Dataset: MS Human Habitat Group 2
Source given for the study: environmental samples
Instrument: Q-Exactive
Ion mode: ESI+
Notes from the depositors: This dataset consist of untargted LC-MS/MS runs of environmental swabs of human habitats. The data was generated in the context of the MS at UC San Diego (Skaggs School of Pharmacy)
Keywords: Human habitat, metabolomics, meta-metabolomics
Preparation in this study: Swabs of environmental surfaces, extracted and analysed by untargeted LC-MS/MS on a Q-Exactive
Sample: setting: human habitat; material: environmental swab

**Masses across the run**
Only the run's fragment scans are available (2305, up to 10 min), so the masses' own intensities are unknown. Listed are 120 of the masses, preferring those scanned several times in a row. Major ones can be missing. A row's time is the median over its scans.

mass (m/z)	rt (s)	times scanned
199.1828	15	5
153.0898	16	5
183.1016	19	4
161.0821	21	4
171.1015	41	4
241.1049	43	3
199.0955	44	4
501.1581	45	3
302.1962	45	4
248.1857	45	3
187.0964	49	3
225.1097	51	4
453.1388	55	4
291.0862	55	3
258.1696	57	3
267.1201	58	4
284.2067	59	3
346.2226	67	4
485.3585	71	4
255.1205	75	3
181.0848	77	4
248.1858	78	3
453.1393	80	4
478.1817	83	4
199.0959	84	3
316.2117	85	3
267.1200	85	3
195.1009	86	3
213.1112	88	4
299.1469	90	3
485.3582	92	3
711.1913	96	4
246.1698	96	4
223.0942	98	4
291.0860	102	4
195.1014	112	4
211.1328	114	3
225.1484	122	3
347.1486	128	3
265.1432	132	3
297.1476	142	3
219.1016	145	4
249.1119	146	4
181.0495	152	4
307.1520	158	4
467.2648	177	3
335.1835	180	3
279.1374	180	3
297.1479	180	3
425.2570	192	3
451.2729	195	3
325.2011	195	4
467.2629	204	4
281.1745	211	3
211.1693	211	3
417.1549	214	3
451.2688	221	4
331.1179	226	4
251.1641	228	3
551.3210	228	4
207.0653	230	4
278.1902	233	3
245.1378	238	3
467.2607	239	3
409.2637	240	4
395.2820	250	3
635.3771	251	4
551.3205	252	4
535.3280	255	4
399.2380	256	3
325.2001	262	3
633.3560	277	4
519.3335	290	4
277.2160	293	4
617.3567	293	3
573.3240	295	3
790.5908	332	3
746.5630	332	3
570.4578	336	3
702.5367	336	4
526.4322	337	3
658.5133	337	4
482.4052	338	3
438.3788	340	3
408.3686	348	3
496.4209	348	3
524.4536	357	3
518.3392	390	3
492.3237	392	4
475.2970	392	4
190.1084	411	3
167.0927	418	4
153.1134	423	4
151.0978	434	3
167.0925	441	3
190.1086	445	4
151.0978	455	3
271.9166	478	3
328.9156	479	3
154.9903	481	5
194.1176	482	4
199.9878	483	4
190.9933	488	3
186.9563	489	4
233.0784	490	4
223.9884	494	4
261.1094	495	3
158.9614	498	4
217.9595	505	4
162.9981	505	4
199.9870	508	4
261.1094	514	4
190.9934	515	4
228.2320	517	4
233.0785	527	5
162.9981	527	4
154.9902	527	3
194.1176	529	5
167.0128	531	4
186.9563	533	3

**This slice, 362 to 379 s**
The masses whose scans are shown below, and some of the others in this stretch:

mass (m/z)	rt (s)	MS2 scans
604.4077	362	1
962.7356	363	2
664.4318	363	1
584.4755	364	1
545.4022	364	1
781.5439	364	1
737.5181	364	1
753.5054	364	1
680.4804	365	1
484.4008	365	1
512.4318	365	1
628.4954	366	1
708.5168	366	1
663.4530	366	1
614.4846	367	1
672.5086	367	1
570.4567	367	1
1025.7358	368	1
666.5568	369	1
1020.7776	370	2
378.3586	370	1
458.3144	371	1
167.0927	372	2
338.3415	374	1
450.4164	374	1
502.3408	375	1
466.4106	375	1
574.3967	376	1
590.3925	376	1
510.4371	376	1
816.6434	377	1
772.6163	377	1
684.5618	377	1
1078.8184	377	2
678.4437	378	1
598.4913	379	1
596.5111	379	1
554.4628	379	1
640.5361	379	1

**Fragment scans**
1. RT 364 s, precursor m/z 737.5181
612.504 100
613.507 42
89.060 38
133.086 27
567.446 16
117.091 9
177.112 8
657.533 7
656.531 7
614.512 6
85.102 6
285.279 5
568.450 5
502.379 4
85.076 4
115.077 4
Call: Small ions: 133.086 C6H13O3+, 117.091 C6H13O2+, 89.060 C4H9O2+, 85.102 C6H13+.

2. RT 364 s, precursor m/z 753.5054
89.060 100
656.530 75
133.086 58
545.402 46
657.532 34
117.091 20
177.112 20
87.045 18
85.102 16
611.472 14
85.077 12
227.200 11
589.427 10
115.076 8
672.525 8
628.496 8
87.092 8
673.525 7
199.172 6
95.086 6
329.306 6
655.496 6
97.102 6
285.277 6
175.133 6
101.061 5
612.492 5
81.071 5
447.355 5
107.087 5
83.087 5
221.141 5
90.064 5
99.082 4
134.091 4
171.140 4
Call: Small ions: 133.086 C6H13O3+, 117.091 C6H13O2+, 115.076 C6H11O2+, 97.102 C7H13+, 95.086 C7H11+, 89.060 C4H9O2+, 87.045 C4H7O2+, 85.102 C6H13+, 85.077 C4H9N2+.

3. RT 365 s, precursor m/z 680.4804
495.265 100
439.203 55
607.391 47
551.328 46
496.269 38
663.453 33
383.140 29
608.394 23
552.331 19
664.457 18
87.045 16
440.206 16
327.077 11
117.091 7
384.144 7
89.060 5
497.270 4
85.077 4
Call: [M+NH4]+ of C42H63O4P, probably Tris(2,4-di-tert-butylphenyl)phosphate, CC(C)(C)c1ccc(OP(=O)(Oc2ccc(C(C)(C)C)cc2C(C)(C)C)Oc2ccc(C(C)(C)C)cc2C(C)(C)C)c(C(C)(C)C)c1. Confidence 0.84.
Possible structures for C42H63O4P [M+NH4]+ (probability):
Tris(2,4-di-tert-butylphenyl)phosphate, CC(C)(C)c1ccc(OP(=O)(Oc2ccc(C(C)(C)C)cc2C(C)(C)C)Oc2ccc(C(C)(C)C)cc2C(C)(C)C)c(C(C)(C)C)c1, p=84%
something else, p=16%
Fragment ions:
327.077 C18H16O4P+
383.140 C22H24O4P+
439.203 C26H32O4P+
495.265 C30H40O4P+
551.328 C34H48O4P+
607.391 C38H56O4P+ (loss of C4H11N)
663.453 C42H64O4P+ (loss of NH3)

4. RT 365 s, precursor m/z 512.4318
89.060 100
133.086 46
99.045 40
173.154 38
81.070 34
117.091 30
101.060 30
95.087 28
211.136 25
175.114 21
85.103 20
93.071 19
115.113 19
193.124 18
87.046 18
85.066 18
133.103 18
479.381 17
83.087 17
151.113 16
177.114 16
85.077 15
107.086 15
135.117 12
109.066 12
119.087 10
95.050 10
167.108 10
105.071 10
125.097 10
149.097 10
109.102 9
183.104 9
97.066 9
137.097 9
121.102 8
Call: Small ions: 173.154 C10H21O2+, 135.117 C10H15+, 133.086 C6H13O3+, 117.091 C6H13O2+, 101.060 C5H9O2+, 99.045 C5H7O2+, 89.060 C4H9O2+, 81.070 C6H9+.

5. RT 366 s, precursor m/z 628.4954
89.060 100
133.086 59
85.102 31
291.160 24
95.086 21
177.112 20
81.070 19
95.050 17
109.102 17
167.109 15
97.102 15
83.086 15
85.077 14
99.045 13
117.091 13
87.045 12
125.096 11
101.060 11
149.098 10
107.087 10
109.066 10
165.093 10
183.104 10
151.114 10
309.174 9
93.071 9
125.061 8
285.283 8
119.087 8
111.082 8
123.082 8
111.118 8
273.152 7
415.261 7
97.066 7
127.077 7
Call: Small ions: 133.086 C6H13O3+, 117.091 C6H13O2+, 109.102 C8H13+, 101.060 C5H9O2+, 99.045 C5H7O2+, 97.102 C7H13+, 95.086 C7H11+, 95.050 C6H7O+, 89.060 C4H9O2+, 87.045 C4H7O2+, 85.102 C6H13+, 85.077 C4H9N2+, 83.086 C6H11+, 81.070 C6H9+.

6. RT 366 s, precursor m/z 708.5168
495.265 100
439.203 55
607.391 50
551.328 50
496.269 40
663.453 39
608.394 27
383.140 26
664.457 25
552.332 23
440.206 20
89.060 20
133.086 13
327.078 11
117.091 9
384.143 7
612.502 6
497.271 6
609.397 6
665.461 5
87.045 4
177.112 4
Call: Small ions: 133.086 C6H13O3+, 117.091 C6H13O2+, 89.060 C4H9O2+.

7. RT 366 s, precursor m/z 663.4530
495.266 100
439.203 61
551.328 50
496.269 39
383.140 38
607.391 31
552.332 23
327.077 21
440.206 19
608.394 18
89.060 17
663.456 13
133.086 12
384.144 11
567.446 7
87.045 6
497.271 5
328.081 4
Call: Elutes with scan 3, and the two masses fit one molecule, C42H63O4P, as [M+NH4]+ there and [M+H]+ here. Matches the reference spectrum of Tris(2,4-di-tert-butylphenyl)phosphate. Formula C42H63O4P, ion [M+H]+, structure c1cc(OP(=O)(Oc2ccc(C(C)(C)C)cc2C(C)(C)C)Oc2ccc(C(C)(C)C)cc2C(C)(C)C)c(C(C)(C)C)cc1C(C)(C)C.
Fragment ions:
327.077 C18H16O4P+
383.140 C22H24O4P+
439.203 C26H32O4P+
495.266 C30H40O4P+
551.328 C34H48O4P+
607.391 C38H56O4P+ (loss of C4H8)
663.456 C42H64O4P+ precursor

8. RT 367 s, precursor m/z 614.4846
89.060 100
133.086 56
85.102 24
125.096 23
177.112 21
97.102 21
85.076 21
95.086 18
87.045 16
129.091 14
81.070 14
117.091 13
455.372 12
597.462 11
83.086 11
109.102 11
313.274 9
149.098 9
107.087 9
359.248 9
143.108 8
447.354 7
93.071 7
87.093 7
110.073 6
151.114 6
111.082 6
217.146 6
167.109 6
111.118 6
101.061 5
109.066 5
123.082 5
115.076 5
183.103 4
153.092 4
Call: Ion C31H68NO10+, likely [M+NH4]+ of C31H64O10; structure open. Confidence 0.79.
Possible structures for C31H64O10 [M+NH4]+ (probability):
CCCCCCCCCCCCCOCCOCCOCCOCCOCCOCCOCCOCCOCCO, p=38%
something else, p=62%
Fragment ions:
81.070 C6H9+
83.086 C6H11+
85.102 C6H13+
87.045 C4H7O2+
89.060 C4H9O2+
95.086 C7H11+
97.102 C7H13+
109.066 C7H9O+
109.102 C8H13+
117.091 C6H13O2+
129.091 C7H13O2+
133.086 C6H13O3+
153.092 C9H13O2+
177.112 C8H17O4+
313.274 C19H37O3+

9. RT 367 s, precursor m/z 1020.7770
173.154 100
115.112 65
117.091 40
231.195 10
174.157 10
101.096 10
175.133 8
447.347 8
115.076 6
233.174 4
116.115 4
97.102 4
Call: Tentative composition C52H110NO17+. Confidence 0.64.
Possible structures for C52H106O17 [M+NH4]+ (probability):
CCCCOCC(C)OCC(C)OCC(C)OCC(C)OCC(C)OCC(C)OCC(C)OCC(C)OCC(C)OCC(C)OCC(C)OCC(C)OCC(C)OCC(C)OCC(C)OCC(C)O, p=48%
something else, p=52%
Fragment ions:
97.102 C7H13+
101.096 C6H13O+
115.076 C6H11O2+
115.112 C7H15O+
117.091 C6H13O2+
173.154 C10H21O2+
175.133 C9H19O3+
231.195 C13H27O3+
233.174 C12H25O4+
447.347 C28H47O4+

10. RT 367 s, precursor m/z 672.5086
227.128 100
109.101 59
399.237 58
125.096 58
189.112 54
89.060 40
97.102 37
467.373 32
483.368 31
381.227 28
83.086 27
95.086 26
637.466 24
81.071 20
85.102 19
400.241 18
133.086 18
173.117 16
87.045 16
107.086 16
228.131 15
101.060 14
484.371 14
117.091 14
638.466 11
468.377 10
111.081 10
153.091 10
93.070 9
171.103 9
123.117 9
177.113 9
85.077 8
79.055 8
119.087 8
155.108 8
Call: Small ions: 173.117 C9H17O3+, 133.086 C6H13O3+, 123.117 C9H15+, 117.091 C6H13O2+, 111.081 C7H11O+, 109.101 C8H13+, 107.086 C8H11+, 101.060 C5H9O2+, 97.102 C7H13+, 95.086 C7H11+, 93.070 C7H9+, 89.060 C4H9O2+, 87.045 C4H7O2+, 85.102 C6H13+, 85.077 C4H9N2+, 83.086 C6H11+, 81.071 C6H9+.

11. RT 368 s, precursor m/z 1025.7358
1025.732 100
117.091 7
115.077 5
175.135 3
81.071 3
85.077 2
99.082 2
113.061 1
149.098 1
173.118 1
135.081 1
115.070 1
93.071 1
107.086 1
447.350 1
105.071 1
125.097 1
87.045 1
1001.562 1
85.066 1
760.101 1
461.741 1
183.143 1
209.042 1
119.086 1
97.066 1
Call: Tentative composition C52H106NaO17+. This ion alone may not settle the call.

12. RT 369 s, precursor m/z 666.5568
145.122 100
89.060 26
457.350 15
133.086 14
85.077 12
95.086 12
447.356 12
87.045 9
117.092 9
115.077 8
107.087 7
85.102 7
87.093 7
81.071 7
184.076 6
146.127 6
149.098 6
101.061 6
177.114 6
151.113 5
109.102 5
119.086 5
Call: Small ions: 145.122 C8H17O2+, 133.086 C6H13O3+, 95.086 C7H11+, 89.060 C4H9O2+, 85.077 C4H9N2+.

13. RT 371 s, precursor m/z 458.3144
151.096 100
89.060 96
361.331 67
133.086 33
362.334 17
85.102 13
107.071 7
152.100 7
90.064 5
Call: Likely 2-[2-(2-pentadecoxyethoxy)ethoxy]ethyl hydrogen sulfate, CCCCCCCCCCCCCCCOCCOCCOCCOS(=O)(=O)O or a close isomer (C21H44O7S, [M+NH4]+). Confidence 0.71.
Fragment ions:
85.102 C6H13+
89.060 C4H9O2+
107.071 C4H11O3+
133.086 C6H13O3+
151.096 C6H15O4+
361.331 C21H45O4+ (loss of H3NO3S)

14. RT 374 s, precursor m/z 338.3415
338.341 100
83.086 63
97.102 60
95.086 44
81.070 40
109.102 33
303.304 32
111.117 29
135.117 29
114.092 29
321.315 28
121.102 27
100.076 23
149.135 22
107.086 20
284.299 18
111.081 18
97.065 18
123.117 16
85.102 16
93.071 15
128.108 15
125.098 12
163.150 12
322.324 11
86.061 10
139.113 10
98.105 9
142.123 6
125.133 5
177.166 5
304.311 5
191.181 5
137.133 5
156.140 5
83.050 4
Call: Ion C22H44NO+, likely [M+H]+ of C22H43NO; structure open. Confidence 0.97.
Fragment ions:
81.070 C6H9+
83.050 C5H7O+
83.086 C6H11+
85.102 C6H13+
95.086 C7H11+
97.065 C6H9O+
97.102 C7H13+
100.076 C5H10NO+
107.086 C8H11+
109.102 C8H13+
111.081 C7H11O+
111.117 C8H15+
114.092 C6H12NO+
123.117 C9H15+
125.133 C9H17+
135.117 C10H15+
137.133 C10H17+
142.123 C8H16NO+
303.304 C22H39+ (loss of H2O + NH3)
321.315 C22H41O+ (loss of NH3)
338.341 C22H44NO+ precursor

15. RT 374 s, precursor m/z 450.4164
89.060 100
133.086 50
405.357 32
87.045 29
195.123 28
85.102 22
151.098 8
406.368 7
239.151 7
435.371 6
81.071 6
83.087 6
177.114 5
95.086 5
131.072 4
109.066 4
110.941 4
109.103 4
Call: Small ions: 133.086 C6H13O3+, 89.060 C4H9O2+, 87.045 C4H7O2+.

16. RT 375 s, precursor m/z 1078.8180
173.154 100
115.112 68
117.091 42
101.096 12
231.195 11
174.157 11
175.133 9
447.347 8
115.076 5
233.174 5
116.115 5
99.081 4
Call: Small ions: 173.154 C10H21O2+, 117.091 C6H13O2+, 115.112 C7H15O+, 115.076 C6H11O2+, 101.096 C6H13O+.

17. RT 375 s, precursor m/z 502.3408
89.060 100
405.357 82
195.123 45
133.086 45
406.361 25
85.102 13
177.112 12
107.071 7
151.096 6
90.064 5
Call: Tentatively CCCCCCCCCCCCCCCOCCOCCOCCOCCOS(=O)(=O)O or a related isomer (C23H48O8S, [M+NH4]+). Confidence 0.65. Class: Organic sulfuric acids and derivatives.
Fragment ions:
85.102 C6H13+
89.060 C4H9O2+
107.071 C4H11O3+
133.086 C6H13O3+
151.096 C6H15O4+
177.112 C8H17O4+
195.123 C8H19O5+
405.357 C23H49O5+ (loss of H3NO3S)

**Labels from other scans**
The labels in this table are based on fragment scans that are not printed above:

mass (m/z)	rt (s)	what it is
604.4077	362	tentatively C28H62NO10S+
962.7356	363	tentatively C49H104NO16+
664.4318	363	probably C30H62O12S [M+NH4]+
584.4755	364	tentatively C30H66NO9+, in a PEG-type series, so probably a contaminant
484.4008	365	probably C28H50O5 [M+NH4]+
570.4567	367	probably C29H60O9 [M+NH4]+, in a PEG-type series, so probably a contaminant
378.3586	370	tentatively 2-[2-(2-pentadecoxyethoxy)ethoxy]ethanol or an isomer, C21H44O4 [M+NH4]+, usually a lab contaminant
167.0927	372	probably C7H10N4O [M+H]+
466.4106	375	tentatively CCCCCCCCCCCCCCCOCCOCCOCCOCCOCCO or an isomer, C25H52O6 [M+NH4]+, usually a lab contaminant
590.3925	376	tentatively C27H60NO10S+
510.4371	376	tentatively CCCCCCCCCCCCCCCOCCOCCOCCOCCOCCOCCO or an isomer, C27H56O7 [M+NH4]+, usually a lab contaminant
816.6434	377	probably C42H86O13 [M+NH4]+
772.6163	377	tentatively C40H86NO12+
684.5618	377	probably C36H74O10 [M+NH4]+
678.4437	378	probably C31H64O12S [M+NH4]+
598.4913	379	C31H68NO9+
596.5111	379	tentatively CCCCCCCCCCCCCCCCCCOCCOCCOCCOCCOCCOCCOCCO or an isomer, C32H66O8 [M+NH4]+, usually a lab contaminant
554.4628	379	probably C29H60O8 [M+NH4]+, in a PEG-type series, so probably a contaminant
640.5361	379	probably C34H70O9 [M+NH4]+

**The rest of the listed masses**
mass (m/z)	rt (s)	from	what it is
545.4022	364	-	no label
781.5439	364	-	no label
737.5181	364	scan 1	no label
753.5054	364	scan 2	no label
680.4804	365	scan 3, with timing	probably [M+NH4]+ of the molecule that gives 663.4530 (putatively Tris(2,4-di-tert-butylphenyl)phosphate), usually a lab contaminant
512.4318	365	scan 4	no label
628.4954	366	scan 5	no label
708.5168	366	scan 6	no label
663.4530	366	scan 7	putatively Tris(2,4-di-tert-butylphenyl)phosphate, C42H63O4P [M+H]+, usually a lab contaminant
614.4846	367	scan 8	probably C31H64O10 [M+NH4]+, in a PEG-type series, so probably a contaminant
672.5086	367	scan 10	no label
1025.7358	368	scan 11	tentatively C52H106NaO17+
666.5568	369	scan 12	no label
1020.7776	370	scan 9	tentatively C52H110NO17+
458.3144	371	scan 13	likely 2-[2-(2-pentadecoxyethoxy)ethoxy]ethyl hydrogen sulfate or an isomer, C21H44O7S [M+NH4]+, usually a lab contaminant
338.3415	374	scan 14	probably C22H43NO [M+H]+
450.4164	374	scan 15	no label
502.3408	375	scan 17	tentatively CCCCCCCCCCCCCCCOCCOCCOCCOCCOS(=O)(=O)O or an isomer, C23H48O8S [M+NH4]+, usually a lab contaminant
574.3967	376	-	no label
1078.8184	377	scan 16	no label

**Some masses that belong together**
- At 366 s, 2 masses probably come from one molecule, putatively Tris(2,4-di-tert-butylphenyl)phosphate (C42H63O4P), usually a lab contaminant: 663.4530 [M+H]+ and 680.4804 [M+NH4]+.